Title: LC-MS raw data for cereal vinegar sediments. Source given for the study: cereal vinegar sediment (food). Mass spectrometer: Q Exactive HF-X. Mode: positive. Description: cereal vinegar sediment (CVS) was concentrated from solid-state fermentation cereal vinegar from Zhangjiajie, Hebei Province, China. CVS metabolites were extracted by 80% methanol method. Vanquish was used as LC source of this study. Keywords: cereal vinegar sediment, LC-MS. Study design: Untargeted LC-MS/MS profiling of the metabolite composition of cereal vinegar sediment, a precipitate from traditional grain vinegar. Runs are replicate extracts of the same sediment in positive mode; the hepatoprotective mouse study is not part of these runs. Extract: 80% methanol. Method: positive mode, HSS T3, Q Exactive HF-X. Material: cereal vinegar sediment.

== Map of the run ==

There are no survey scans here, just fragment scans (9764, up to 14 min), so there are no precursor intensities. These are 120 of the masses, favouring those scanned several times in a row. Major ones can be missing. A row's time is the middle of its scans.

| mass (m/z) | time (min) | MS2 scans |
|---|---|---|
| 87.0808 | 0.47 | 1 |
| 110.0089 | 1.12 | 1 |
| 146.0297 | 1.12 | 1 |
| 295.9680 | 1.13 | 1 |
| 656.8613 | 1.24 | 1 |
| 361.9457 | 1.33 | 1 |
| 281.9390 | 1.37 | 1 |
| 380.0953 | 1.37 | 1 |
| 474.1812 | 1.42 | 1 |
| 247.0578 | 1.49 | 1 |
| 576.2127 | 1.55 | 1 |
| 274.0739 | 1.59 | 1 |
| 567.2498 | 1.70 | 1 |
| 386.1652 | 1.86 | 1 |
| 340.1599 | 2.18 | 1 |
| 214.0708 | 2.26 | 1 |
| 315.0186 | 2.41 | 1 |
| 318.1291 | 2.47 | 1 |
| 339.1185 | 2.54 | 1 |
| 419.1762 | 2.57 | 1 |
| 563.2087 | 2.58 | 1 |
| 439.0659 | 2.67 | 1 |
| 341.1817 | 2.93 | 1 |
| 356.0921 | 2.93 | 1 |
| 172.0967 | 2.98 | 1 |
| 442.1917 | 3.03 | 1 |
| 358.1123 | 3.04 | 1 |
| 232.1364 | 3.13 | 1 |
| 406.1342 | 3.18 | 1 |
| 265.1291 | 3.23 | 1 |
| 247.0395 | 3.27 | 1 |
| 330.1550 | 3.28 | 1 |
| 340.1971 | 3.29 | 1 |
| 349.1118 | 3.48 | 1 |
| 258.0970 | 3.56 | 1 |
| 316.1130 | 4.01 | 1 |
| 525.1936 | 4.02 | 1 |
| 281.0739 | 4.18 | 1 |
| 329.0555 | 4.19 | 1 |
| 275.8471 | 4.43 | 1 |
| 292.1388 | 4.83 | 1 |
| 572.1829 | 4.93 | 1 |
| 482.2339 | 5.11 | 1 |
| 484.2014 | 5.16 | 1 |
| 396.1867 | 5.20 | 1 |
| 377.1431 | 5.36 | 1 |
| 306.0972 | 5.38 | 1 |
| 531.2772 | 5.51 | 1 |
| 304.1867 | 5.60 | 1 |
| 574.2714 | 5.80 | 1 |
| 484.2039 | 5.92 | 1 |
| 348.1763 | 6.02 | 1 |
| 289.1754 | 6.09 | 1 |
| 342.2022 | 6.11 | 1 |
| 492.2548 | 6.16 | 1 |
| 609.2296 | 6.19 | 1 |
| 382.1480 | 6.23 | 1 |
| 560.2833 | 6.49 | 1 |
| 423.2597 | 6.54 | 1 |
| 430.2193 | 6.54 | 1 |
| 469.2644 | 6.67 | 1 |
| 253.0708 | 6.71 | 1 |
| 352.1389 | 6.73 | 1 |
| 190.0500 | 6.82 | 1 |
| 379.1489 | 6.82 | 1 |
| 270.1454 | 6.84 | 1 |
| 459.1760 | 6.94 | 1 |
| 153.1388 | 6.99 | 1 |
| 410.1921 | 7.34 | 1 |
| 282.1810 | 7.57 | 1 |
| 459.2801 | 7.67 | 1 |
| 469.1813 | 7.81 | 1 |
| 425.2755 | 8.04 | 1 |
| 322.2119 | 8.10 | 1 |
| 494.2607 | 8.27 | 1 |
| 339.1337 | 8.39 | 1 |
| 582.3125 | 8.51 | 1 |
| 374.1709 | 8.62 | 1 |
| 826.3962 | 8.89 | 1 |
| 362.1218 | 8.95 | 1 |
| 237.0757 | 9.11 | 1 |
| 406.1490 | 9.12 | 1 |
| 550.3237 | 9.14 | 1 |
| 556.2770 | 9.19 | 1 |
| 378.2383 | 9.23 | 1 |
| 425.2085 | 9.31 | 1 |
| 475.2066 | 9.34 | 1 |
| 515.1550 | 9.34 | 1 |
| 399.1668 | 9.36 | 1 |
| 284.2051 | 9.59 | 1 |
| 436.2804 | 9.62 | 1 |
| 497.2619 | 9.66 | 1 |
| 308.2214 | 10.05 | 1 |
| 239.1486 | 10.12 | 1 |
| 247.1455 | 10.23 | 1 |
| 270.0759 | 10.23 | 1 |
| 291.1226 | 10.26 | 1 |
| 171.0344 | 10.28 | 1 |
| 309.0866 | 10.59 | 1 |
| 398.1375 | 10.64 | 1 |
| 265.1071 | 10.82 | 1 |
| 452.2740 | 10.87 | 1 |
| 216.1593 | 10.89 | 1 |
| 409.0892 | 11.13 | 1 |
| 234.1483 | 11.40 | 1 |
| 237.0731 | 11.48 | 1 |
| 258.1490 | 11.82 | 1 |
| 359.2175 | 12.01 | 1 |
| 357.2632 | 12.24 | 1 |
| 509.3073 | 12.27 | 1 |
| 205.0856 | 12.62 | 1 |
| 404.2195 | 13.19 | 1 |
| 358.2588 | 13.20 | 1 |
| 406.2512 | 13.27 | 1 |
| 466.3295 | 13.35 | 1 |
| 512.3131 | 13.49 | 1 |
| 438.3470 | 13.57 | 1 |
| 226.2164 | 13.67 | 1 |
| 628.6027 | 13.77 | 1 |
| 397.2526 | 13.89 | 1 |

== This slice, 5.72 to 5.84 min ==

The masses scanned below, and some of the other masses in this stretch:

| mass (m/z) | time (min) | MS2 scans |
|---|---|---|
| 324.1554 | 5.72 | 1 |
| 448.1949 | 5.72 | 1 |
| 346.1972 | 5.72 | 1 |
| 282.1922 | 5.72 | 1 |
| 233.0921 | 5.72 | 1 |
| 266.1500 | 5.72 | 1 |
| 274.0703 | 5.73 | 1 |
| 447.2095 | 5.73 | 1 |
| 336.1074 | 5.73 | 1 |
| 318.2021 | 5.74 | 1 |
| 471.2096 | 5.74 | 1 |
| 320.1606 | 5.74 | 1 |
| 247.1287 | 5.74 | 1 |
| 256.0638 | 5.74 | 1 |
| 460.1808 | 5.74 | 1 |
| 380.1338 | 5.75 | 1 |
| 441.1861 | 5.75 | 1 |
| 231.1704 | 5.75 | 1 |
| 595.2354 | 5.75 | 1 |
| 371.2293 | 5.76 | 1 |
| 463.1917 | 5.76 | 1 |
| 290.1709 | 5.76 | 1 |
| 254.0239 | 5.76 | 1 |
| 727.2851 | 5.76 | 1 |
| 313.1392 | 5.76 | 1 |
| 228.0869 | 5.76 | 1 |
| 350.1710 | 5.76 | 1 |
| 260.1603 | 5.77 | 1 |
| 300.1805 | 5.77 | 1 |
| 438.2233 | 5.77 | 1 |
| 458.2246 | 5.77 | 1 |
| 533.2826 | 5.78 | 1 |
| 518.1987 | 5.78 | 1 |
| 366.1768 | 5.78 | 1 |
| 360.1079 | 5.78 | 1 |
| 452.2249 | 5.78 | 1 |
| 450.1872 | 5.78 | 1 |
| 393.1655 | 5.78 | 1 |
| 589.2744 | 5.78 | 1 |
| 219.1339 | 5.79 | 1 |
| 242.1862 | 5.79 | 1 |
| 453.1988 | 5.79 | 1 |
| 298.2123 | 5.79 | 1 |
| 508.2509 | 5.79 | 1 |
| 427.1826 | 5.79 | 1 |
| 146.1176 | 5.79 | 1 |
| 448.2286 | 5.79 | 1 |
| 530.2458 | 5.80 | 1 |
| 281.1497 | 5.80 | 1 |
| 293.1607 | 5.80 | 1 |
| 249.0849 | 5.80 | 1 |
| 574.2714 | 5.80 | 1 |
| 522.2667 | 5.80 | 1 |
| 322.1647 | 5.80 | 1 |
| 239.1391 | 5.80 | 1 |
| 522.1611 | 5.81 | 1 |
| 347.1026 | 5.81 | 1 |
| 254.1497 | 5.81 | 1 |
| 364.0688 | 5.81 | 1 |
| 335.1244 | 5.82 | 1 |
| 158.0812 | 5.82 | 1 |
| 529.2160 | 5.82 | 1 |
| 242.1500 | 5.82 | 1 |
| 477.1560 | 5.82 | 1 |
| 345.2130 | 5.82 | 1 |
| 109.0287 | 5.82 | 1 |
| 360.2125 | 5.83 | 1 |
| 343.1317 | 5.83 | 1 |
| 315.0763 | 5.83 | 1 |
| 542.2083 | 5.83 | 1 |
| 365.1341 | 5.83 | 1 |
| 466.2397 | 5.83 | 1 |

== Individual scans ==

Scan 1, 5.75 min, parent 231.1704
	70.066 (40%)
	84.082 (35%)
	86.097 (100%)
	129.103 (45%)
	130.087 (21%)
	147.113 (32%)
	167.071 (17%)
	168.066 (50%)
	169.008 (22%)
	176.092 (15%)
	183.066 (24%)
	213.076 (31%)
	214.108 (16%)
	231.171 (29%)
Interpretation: Ion C11H23N2O3+, likely [M+H]+ of C11H22N2O3; structure open. Class: Carboxylic acids and derivatives.
Peaks: 70.066 C4H8N+ (loss of C7H15NO3); 84.082 C5H10N+ (loss of C6H13NO3); 86.097 C5H12N+ (loss of C6H11NO3); 129.103 C6H13N2O+ (loss of C5H10O2); 130.087 C6H12NO2+ (loss of C5H11NO); 147.113 C6H15N2O2+ (loss of C5H8O); 231.171 precursor

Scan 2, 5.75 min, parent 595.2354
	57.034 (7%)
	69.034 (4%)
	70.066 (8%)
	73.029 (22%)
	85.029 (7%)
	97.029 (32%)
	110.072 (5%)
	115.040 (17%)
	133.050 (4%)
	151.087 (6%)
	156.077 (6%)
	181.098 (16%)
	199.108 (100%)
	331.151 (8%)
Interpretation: Small ions: 156.077 C6H10N3O2+, 151.087 C8H11N2O+, 115.040 C5H7O3+, 97.029 C5H5O2+, 85.029 C4H5O2+, 73.029 C3H5O2+, 70.066 C4H8N+.

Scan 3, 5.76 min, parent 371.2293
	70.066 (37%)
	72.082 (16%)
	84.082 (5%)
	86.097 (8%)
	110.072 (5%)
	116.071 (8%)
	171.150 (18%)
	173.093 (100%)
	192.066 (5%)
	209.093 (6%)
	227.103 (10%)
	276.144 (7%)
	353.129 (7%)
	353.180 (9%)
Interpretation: Ion C17H31N4O5+, likely [M+H]+ of C17H30N4O5; structure open.
Peaks: 70.066 C4H8N+; 72.082 C4H10N+; 84.082 C5H10N+; 86.097 C5H12N+; 110.072 C5H8N3+; 116.071 C5H10NO2+; 171.150 C9H19N2O+; 173.093 C7H13N2O3+ (loss of C10H18N2O2); 192.066 C10H10NO3+; 209.093 C10H13N2O3+ (loss of C7H18N2O2); 227.103 C10H15N2O4+ (loss of C7H16N2O)

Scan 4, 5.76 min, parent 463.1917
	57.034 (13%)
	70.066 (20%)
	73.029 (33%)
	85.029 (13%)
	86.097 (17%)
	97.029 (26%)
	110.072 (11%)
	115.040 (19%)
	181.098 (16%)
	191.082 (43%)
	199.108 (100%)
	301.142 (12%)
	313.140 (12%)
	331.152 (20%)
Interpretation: Best ion formula, uncertain: C19H31N2O11+.
Peaks: 57.034 C3H5O+; 70.066 C4H8N+; 73.029 C3H5O2+; 85.029 C4H5O2+; 86.097 C5H12N+; 97.029 C5H5O2+; 115.040 C5H7O3+; 181.098 C9H13N2O2+; 191.082 C10H11N2O2+; 199.108 C9H15N2O3+; 313.140 C14H21N2O6+ (loss of C5H10O5); 331.152 C14H23N2O7+ (loss of C5H8O4)

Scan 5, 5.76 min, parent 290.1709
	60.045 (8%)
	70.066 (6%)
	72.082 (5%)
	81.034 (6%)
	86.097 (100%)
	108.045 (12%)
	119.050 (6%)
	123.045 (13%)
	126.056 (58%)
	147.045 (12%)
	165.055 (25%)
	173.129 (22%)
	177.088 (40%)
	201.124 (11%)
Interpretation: Ion C12H24N3O5+, likely [M+H]+ of C12H23N3O5; structure open.
Peaks: 60.045 C2H6NO+; 70.066 C4H8N+; 72.082 C4H10N+; 81.034 C5H5O+; 86.097 C5H12N+; 108.045 C6H6NO+; 119.050 C8H7O+; 123.045 C7H7O2+; 126.056 C6H8NO2+ (loss of C6H16N2O3); 147.045 C9H7O2+; 165.055 C9H9O3+; 173.129 C8H17N2O2+ (loss of C4H7NO3); 177.088 C6H13N2O4+ (loss of C6H11NO); 201.124 C9H17N2O3+ (loss of C3H7NO2)

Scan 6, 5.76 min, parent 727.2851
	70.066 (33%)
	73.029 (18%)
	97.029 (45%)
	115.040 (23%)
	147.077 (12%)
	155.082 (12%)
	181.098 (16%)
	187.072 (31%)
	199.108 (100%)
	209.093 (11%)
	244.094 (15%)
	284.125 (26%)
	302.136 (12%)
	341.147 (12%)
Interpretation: Small ions: 155.082 C7H11N2O2+, 147.077 C5H11N2O3+, 115.040 C5H7O3+, 97.029 C5H5O2+, 73.029 C3H5O2+, 70.066 C4H8N+. Often a marker: 70.066 (proline immonium); isomers are possible.

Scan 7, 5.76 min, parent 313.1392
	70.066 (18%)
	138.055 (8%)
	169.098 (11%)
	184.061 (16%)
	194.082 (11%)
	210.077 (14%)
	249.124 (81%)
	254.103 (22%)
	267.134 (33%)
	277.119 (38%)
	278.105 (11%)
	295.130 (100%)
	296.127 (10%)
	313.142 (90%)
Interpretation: The ion is C14H21N2O6+.
Peaks: 70.066 C4H8N+; 138.055 C7H8NO2+ (loss of C7H13NO4); 169.098 C8H13N2O2+ (loss of C6H8O4); 184.061 C8H10NO4+ (loss of C6H11NO2); 194.082 C10H12NO3+ (loss of C4H9NO3); 210.077 C10H12NO4+ (loss of C4H9NO2); 249.124 C13H17N2O3+ (loss of CH2O2 + H2O); 254.103 C12H16NO5+ (loss of C2H5NO); 267.134 C13H19N2O4+ (loss of CH2O2); 277.119 C14H17N2O4+ (loss of 2 H2O); 295.130 C14H19N2O5+ (loss of H2O); 313.142 precursor

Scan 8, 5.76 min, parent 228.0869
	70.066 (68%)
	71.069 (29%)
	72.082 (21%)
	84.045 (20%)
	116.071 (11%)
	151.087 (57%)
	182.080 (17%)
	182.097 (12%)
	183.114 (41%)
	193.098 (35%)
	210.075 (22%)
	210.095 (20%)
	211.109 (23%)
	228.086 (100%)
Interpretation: Small ions: 151.087 C8H11N2O+, 116.071 C5H10NO2+, 84.045 C4H6NO+, 72.082 C4H10N+, 70.066 C4H8N+. Often a marker: 84.045 (glutamate or glutamine fragment), 70.066 (proline immonium); isomers are possible.

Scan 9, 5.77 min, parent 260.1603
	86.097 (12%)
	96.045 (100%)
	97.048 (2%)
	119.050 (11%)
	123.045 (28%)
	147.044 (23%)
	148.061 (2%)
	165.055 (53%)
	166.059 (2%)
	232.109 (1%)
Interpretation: Ion C11H22N3O4+, likely [M+H]+ of C11H21N3O4; structure open. A better scan would help confirm this.
Peaks: 86.097 C5H12N+ (loss of C6H10N2O4); 96.045 C5H6NO+ (loss of C6H16N2O3); 119.050 C8H7O+; 123.045 C7H7O2+

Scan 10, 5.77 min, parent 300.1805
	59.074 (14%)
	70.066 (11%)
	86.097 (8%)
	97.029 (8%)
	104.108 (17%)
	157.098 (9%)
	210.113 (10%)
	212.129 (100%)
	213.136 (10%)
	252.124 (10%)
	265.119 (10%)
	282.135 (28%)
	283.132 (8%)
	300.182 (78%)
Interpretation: Best ion formula, uncertain: C15H26NO5+.
Peaks: 70.066 C4H8N+; 86.097 C5H12N+; 97.029 C5H5O2+; 104.108 C5H14NO+ (loss of C10H12O4); 210.113 C11H16NO3+ (loss of C4H10O2); 212.129 C11H18NO3+ (loss of C4H8O2); 252.124 C13H18NO4+; 300.182 precursor

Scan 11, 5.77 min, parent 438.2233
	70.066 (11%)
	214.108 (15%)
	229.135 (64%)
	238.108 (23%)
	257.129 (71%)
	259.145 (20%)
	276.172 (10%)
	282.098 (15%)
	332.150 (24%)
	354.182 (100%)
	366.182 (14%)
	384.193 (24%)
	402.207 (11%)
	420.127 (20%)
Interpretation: Candidate ion formulas, none certain: C21H32N3O7+ 0.83. Top candidate: [M+H]+ of C21H31N3O7. If C21H32N3O7+: assigned product ions: 384.193 C21H26N3O4+, 366.182 C21H24N3O3+, 354.182 C20H24N3O3+, 332.150 C18H22NO5+, 282.098 C13H16NO6+, 276.172 C15H22N3O2+, 259.145 C15H19N2O2+, 257.129 C15H17N2O2+, 238.108 C12H16NO4+, 229.135 C14H17N2O+, 214.108 C10H16NO4+, 70.066 C4H8N+. Mass differences fit 3 H2O to 384.193, C6H10O5 to 276.172.

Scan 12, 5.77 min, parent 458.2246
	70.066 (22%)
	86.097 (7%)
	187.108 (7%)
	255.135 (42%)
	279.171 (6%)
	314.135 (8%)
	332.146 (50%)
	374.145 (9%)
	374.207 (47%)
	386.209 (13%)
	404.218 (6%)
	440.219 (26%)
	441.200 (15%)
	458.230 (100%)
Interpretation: Mass differences fit NH3 to 441.200. Small ions: 86.097 C5H12N+, 70.066 C4H8N+. Often a marker: 70.066 (proline immonium); isomers are possible.

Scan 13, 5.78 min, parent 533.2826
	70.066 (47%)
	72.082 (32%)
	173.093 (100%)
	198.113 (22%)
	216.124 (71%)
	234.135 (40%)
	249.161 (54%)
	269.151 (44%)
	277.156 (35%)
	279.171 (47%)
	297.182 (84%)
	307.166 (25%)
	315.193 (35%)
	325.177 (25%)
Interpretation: Small ions: 173.093 C7H13N2O3+, 72.082 C4H10N+, 70.066 C4H8N+. Often a marker: 70.066 (proline immonium); isomers are possible.

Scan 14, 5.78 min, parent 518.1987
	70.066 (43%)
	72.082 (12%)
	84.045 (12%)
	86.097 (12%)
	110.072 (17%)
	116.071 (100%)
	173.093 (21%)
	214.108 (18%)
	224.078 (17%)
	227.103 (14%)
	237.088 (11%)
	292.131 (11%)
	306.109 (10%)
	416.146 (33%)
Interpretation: Candidate ion formulas, none certain: C22H28N7O8+ 0.10. Small ions: 173.093 C7H13N2O3+, 116.071 C5H10NO2+, 110.072 C5H8N3+, 86.097 C5H12N+, 84.045 C4H6NO+, 72.082 C4H10N+, 70.066 C4H8N+. Often a marker: 110.072 (histidine immonium), 70.066 (proline immonium); isomers are possible.

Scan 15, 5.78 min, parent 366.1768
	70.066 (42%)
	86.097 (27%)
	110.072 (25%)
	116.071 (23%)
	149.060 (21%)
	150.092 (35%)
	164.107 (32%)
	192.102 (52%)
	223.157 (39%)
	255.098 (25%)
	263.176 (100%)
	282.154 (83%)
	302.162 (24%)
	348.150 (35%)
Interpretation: Mass differences fit CH2O2 + H2O to 302.162. Small ions: 164.107 C10H14NO+, 150.092 C9H12NO+, 116.071 C5H10NO2+, 110.072 C5H8N3+, 86.097 C5H12N+, 70.066 C4H8N+. Often a marker: 110.072 (histidine immonium), 86.097 (leucine or isoleucine immonium), 70.066 (proline immonium); isomers are possible.

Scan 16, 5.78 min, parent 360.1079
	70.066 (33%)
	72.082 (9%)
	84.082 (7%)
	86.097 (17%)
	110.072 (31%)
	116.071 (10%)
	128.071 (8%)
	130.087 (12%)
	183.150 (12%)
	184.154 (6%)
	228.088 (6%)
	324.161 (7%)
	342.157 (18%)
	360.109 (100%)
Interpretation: Best ion formula, uncertain: C18H18NO7+. This ion alone may not settle the call.

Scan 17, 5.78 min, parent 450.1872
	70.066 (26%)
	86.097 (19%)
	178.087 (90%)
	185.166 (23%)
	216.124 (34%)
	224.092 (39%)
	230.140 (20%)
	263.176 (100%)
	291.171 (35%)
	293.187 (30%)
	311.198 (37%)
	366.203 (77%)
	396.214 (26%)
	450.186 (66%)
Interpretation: Candidate ion formulas, none certain: C21H28N3O8+ 0.63. Top candidate: [M+H]+ of C21H27N3O8. If C21H28N3O8+: assigned product ions: 366.203 C18H28N3O5+, 293.187 C16H25N2O3+, 291.171 C16H23N2O3+, 263.176 C15H23N2O2+, 230.140 C11H20NO4+, 224.092 C11H14NO4+, 216.124 C10H18NO4+, 185.166 C10H21N2O+, 178.087 C10H12NO2+, 86.097 C5H12N+, 70.066 C4H8N+.

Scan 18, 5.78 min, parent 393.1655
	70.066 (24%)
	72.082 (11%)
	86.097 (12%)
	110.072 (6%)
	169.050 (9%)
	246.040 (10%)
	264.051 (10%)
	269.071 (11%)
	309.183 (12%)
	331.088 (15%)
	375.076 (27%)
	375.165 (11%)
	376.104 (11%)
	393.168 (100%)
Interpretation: Small ions: 110.072 C5H8N3+, 86.097 C5H12N+, 72.082 C4H10N+, 70.066 C4H8N+. Often a marker: 110.072 (histidine immonium), 86.097 (leucine or isoleucine immonium), 70.066 (proline immonium); isomers are possible.

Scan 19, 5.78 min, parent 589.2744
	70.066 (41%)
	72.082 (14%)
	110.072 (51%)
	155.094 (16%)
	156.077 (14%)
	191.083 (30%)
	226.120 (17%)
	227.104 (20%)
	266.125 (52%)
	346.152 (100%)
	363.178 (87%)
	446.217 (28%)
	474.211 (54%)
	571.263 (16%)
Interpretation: Ion C26H37N8O8+, likely [M+H]+ of C26H36N8O8; structure open.
Chance of each structure for C26H36N8O8 [M+H]+: NC(=O)CCC(NC(=O)C(Cc1cnc[nH]1)NC(=O)C1CCCN1C(=O)C1CCC(=O)N1)C(=O)N1CCCC1C(=O)O (in silico) (14%); something else (86%)
Peaks: 70.066 C4H8N+; 72.082 C4H10N+; 110.072 C5H8N3+; 155.094 C6H11N4O+; 156.077 C6H10N3O2+; 191.083 C10H11N2O2+; 226.120 C10H16N3O3+; 227.104 C10H15N2O4+; 446.217 C20H28N7O5+ (loss of C6H9NO3); 474.211 C21H28N7O6+ (loss of C5H9NO2)

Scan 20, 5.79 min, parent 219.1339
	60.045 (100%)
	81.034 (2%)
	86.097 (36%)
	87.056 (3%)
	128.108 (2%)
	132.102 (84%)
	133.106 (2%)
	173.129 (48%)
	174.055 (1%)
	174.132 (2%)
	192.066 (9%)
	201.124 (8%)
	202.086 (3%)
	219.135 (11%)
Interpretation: Serylleucine, C9H18N2O4, [M+H]+, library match (level 2). SMILES CC(C)CC(NC(=O)C(N)CO)C(=O)O No standard was run, so an isomer is possible. Compound class: Organic acids and derivatives > Carboxylic acids and derivatives.
Peaks: 60.045 C2H6NO+ (loss of C7H13NO3); 86.097 C5H12N+ (loss of C4H7NO4); 87.056 C3H7N2O+ (loss of C6H12O3); 128.108 C7H14NO+ (loss of C2H5NO3); 132.102 C6H14NO2+ (loss of C3H5NO2); 173.129 C8H17N2O2+ (loss of CH2O2); 201.124 C9H17N2O3+ (loss of H2O); 219.135 precursor

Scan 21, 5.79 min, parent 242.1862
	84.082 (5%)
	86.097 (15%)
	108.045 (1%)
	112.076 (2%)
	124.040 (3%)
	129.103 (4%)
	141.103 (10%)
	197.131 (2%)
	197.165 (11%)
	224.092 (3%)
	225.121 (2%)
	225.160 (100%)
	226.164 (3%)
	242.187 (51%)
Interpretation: Best ion formula, uncertain: C12H24N3O2+.
Peaks: 84.082 C5H10N+ (loss of C7H14N2O2); 86.097 C5H12N+ (loss of C7H12N2O2); 129.103 C6H13N2O+ (loss of C6H11NO); 141.103 C7H13N2O+ (loss of C5H11NO); 197.165 C11H21N2O+ (loss of CH3NO); 225.160 C12H21N2O2+ (loss of NH3); 242.187 precursor

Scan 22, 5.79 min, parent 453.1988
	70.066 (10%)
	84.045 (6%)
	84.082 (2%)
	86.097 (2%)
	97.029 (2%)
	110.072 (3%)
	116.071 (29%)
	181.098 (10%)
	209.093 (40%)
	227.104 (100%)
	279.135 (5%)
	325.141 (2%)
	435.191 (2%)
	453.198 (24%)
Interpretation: Best ion formula, uncertain: C20H29N4O8+. This ion alone may not settle the call.
Peaks: 70.066 C4H8N+; 84.045 C4H6NO+; 116.071 C5H10NO2+; 181.098 C9H13N2O2+; 209.093 C10H13N2O3+; 227.104 C10H15N2O4+; 279.135 C14H19N2O4+ (loss of C6H10N2O4); 453.198 precursor

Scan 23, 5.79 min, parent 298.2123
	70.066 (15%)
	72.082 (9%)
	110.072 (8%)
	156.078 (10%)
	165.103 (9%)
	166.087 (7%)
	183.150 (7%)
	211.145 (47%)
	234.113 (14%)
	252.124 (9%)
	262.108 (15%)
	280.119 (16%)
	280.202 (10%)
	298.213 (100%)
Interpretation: Small ions: 165.103 C9H13N2O+, 156.078 C6H10N3O2+, 110.072 C5H8N3+, 72.082 C4H10N+, 70.066 C4H8N+. Often a marker: 110.072 (histidine immonium), 70.066 (proline immonium); isomers are possible.

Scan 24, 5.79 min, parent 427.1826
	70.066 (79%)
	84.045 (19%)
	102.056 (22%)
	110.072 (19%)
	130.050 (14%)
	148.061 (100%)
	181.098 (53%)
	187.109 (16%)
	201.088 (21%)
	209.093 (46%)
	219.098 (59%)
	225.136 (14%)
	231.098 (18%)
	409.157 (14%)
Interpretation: Small ions: 130.050 C5H8NO3+, 110.072 C5H8N3+, 102.056 C4H8NO2+, 84.045 C4H6NO+, 70.066 C4H8N+. Often a marker: 110.072 (histidine immonium), 84.045 (glutamate or glutamine fragment), 70.066 (proline immonium); isomers are possible.

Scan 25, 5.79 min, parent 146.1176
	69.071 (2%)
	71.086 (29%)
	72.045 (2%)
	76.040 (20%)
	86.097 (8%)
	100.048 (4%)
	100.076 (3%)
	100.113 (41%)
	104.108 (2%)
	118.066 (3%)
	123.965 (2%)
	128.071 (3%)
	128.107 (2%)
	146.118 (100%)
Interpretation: The ion is C7H16NO2+. Class: Carboxylic acids and derivatives.
Peaks: 69.071 C5H9+ (loss of C2H7NO2); 71.086 C5H11+ (loss of C2H5NO2); 72.045 C3H6NO+ (loss of C4H10O); 76.040 C2H6NO2+ (loss of C5H10); 86.097 C5H12N+ (loss of C2H4O2); 100.076 C5H10NO+ (loss of C2H6O); 100.113 C6H14N+ (loss of CH2O2); 104.108 C5H14NO+ (loss of C2H2O); 128.107 C7H14NO+ (loss of H2O); 146.118 precursor

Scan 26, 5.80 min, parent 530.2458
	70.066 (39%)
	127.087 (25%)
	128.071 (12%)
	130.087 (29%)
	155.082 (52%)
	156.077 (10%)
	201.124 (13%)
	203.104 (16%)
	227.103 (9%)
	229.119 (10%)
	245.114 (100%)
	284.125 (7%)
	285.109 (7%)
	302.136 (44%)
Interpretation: Small ions: 156.077 C6H10N3O2+, 155.082 C7H11N2O2+, 130.087 C6H12NO2+, 128.071 C6H10NO2+, 127.087 C6H11N2O+, 70.066 C4H8N+. Often a marker: 70.066 (proline immonium); isomers are possible.

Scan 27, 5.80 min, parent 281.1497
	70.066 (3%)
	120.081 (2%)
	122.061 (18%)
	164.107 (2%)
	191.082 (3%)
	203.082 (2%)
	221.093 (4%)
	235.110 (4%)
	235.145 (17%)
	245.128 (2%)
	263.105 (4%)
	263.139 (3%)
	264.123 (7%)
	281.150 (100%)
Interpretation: Ion C14H21N2O4+, likely [M+H]+ of C14H20N2O4; structure open. Class: Carboxylic acids and derivatives.
Peaks: 70.066 C4H8N+; 120.081 C8H10N+ (loss of C6H11NO4); 122.061 C7H8NO+ (loss of C7H13NO3); 164.107 C10H14NO+ (loss of C4H7NO3); 191.082 C10H11N2O2+ (loss of C4H10O2); 203.082 C11H11N2O2+; 221.093 C11H13N2O3+ (loss of C3H8O); 235.145 C13H19N2O2+ (loss of CH2O2); 263.139 C14H19N2O3+ (loss of H2O); 281.150 precursor

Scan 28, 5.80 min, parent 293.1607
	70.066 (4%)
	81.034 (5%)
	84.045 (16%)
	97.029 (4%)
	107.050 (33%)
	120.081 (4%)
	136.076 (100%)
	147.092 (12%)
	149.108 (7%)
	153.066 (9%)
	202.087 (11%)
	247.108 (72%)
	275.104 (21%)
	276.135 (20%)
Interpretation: Best ion formula, uncertain: C14H21N4O3+.
Peaks: 81.034 C5H5O+; 84.045 C4H6NO+; 97.029 C5H5O2+ (loss of C9H16N4O); 107.050 C7H7O+ (loss of C7H14N4O2); 136.076 C8H10NO+ (loss of C6H11N3O2); 147.092 C9H11N2+ (loss of C5H10N2O3); 149.108 C9H13N2+ (loss of C5H8N2O3); 153.066 C7H9N2O2+ (loss of C7H12N2O); 202.087 C12H12NO2+ (loss of C2H9N3O); 247.108 C13H15N2O3+ (loss of CH6N2); 276.135 C14H18N3O3+ (loss of NH3)

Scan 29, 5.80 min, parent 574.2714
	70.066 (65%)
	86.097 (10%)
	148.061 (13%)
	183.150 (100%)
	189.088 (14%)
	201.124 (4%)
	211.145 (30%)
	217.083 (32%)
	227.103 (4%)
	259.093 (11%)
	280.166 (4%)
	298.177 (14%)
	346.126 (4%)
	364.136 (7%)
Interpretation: Ion C24H40N5O11+, likely [M+H]+ of C24H39N5O11; structure open. Class: Polypeptides.
Peaks: 70.066 C4H8N+; 86.097 C5H12N+; 148.061 C5H10NO4+; 183.150 C10H19N2O+; 189.088 C7H13N2O4+; 211.145 C11H19N2O2+; 217.083 C8H13N2O5+; 227.103 C10H15N2O4+; 259.093 C10H15N2O6+; 298.177 C14H24N3O4+; 346.126 C13H20N3O8+; 364.136 C13H22N3O9+

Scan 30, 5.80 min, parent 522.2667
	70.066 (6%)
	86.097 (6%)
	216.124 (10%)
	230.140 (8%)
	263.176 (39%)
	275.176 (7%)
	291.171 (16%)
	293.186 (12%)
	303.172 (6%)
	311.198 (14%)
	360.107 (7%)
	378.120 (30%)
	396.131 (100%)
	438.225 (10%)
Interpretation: Small ions: 86.097 C5H12N+, 70.066 C4H8N+.

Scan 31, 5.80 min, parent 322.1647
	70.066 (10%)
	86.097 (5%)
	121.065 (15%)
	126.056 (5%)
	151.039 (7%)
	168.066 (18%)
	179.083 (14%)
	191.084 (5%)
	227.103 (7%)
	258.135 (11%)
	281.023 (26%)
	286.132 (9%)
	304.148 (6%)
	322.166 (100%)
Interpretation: Reads as calcium adduct ion (CaC12H27N4O2Na+).

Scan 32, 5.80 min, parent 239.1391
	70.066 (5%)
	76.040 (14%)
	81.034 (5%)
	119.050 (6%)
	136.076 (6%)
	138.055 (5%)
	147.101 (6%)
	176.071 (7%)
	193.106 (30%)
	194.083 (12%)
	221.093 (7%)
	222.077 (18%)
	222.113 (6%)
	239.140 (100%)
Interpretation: Best ion formula, uncertain: C12H19N2O3+.
Peaks: 70.066 C4H8N+ (loss of C8H11NO3); 76.040 C2H6NO2+ (loss of C10H13NO); 81.034 C5H5O+ (loss of C7H14N2O2); 119.050 C8H7O+ (loss of C4H12N2O2); 136.076 C8H10NO+ (loss of C4H9NO2); 138.055 C7H8NO2+ (loss of C5H11NO); 176.071 C10H10NO2+; 194.083 C10H12NO3+ (loss of C2H7N); 222.113 C12H16NO3+ (loss of NH3); 239.140 precursor

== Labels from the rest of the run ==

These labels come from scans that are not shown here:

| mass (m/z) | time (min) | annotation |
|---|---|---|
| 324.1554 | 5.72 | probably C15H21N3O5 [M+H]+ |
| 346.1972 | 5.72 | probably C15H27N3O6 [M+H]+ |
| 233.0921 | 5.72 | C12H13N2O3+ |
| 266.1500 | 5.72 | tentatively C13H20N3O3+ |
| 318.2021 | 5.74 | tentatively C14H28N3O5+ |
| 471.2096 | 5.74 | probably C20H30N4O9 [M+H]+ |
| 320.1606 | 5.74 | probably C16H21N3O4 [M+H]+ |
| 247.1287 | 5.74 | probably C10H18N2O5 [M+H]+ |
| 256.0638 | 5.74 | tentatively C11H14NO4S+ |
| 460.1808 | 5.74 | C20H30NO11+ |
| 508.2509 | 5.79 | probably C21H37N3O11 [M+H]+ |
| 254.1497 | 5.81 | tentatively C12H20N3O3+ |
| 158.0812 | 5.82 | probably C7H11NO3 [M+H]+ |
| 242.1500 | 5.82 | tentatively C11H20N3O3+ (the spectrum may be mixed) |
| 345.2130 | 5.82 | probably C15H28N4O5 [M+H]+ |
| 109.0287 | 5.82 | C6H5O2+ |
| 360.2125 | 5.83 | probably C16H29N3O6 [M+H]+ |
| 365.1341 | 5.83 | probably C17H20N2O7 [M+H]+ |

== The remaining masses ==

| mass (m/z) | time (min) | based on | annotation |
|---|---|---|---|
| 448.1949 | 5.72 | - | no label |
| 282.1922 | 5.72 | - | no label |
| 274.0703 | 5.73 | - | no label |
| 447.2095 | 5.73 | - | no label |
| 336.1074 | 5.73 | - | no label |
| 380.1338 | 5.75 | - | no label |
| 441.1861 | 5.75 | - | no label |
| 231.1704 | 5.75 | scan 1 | probably C11H22N2O3 [M+H]+ |
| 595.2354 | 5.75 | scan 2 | no label |
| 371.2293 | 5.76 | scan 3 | probably C17H30N4O5 [M+H]+ |
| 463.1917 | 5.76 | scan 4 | tentatively C19H31N2O11+ |
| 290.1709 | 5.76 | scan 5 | probably C12H23N3O5 [M+H]+ |
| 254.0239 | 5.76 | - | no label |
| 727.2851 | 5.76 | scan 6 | no label |
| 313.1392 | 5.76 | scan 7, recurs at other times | C14H21N2O6+ (perhaps background, or a peak's tail) |
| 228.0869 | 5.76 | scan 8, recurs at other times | no label (perhaps background, or a peak's tail) |
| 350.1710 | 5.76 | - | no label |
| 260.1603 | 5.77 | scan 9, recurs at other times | probably C11H21N3O4 [M+H]+ (perhaps background, or a peak's tail) |
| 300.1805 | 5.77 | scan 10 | tentatively C15H26NO5+ |
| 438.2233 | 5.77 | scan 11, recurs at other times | no label (perhaps background, or a peak's tail) |
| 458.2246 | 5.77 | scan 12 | no label |
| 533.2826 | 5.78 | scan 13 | no label |
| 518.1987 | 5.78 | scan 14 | no label |
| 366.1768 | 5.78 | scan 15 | no label |
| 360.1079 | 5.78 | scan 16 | tentatively C18H18NO7+ |
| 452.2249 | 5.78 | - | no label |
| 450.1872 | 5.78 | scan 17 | no label |
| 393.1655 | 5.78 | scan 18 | no label |
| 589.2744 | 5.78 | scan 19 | probably C26H36N8O8 [M+H]+ |
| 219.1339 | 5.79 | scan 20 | putatively Serylleucine or an isomer, C9H18N2O4 [M+H]+ |
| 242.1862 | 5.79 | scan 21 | tentatively C12H24N3O2+ |
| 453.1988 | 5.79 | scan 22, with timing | probably [M+H-H2O]+ of the molecule that gives 471.2096 (C20H30N4O9) |
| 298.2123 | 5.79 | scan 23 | no label |
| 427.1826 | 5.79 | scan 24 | no label |
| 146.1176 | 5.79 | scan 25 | C7H16NO2+ |
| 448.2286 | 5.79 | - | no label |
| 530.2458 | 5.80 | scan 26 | no label |
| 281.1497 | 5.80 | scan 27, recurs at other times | probably C14H20N2O4 [M+H]+ (perhaps background, or a peak's tail) |
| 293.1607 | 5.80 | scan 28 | tentatively C14H21N4O3+ |
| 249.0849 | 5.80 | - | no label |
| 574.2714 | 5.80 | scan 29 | probably C24H39N5O11 [M+H]+ |
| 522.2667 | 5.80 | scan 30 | no label |
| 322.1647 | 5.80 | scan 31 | probably a calcium adduct ion |
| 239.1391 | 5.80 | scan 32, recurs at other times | tentatively C12H19N2O3+ (perhaps background, or a peak's tail) |
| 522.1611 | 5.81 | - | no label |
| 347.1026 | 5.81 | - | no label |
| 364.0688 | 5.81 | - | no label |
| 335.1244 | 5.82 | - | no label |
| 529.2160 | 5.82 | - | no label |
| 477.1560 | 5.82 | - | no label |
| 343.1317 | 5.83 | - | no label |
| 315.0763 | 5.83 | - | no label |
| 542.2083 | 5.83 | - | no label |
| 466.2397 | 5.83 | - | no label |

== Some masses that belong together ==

- At 5.74 min, 2 masses probably come from one molecule, C20H30N4O9: 471.2096 [M+H]+ and 453.1988 [M+H-H2O]+.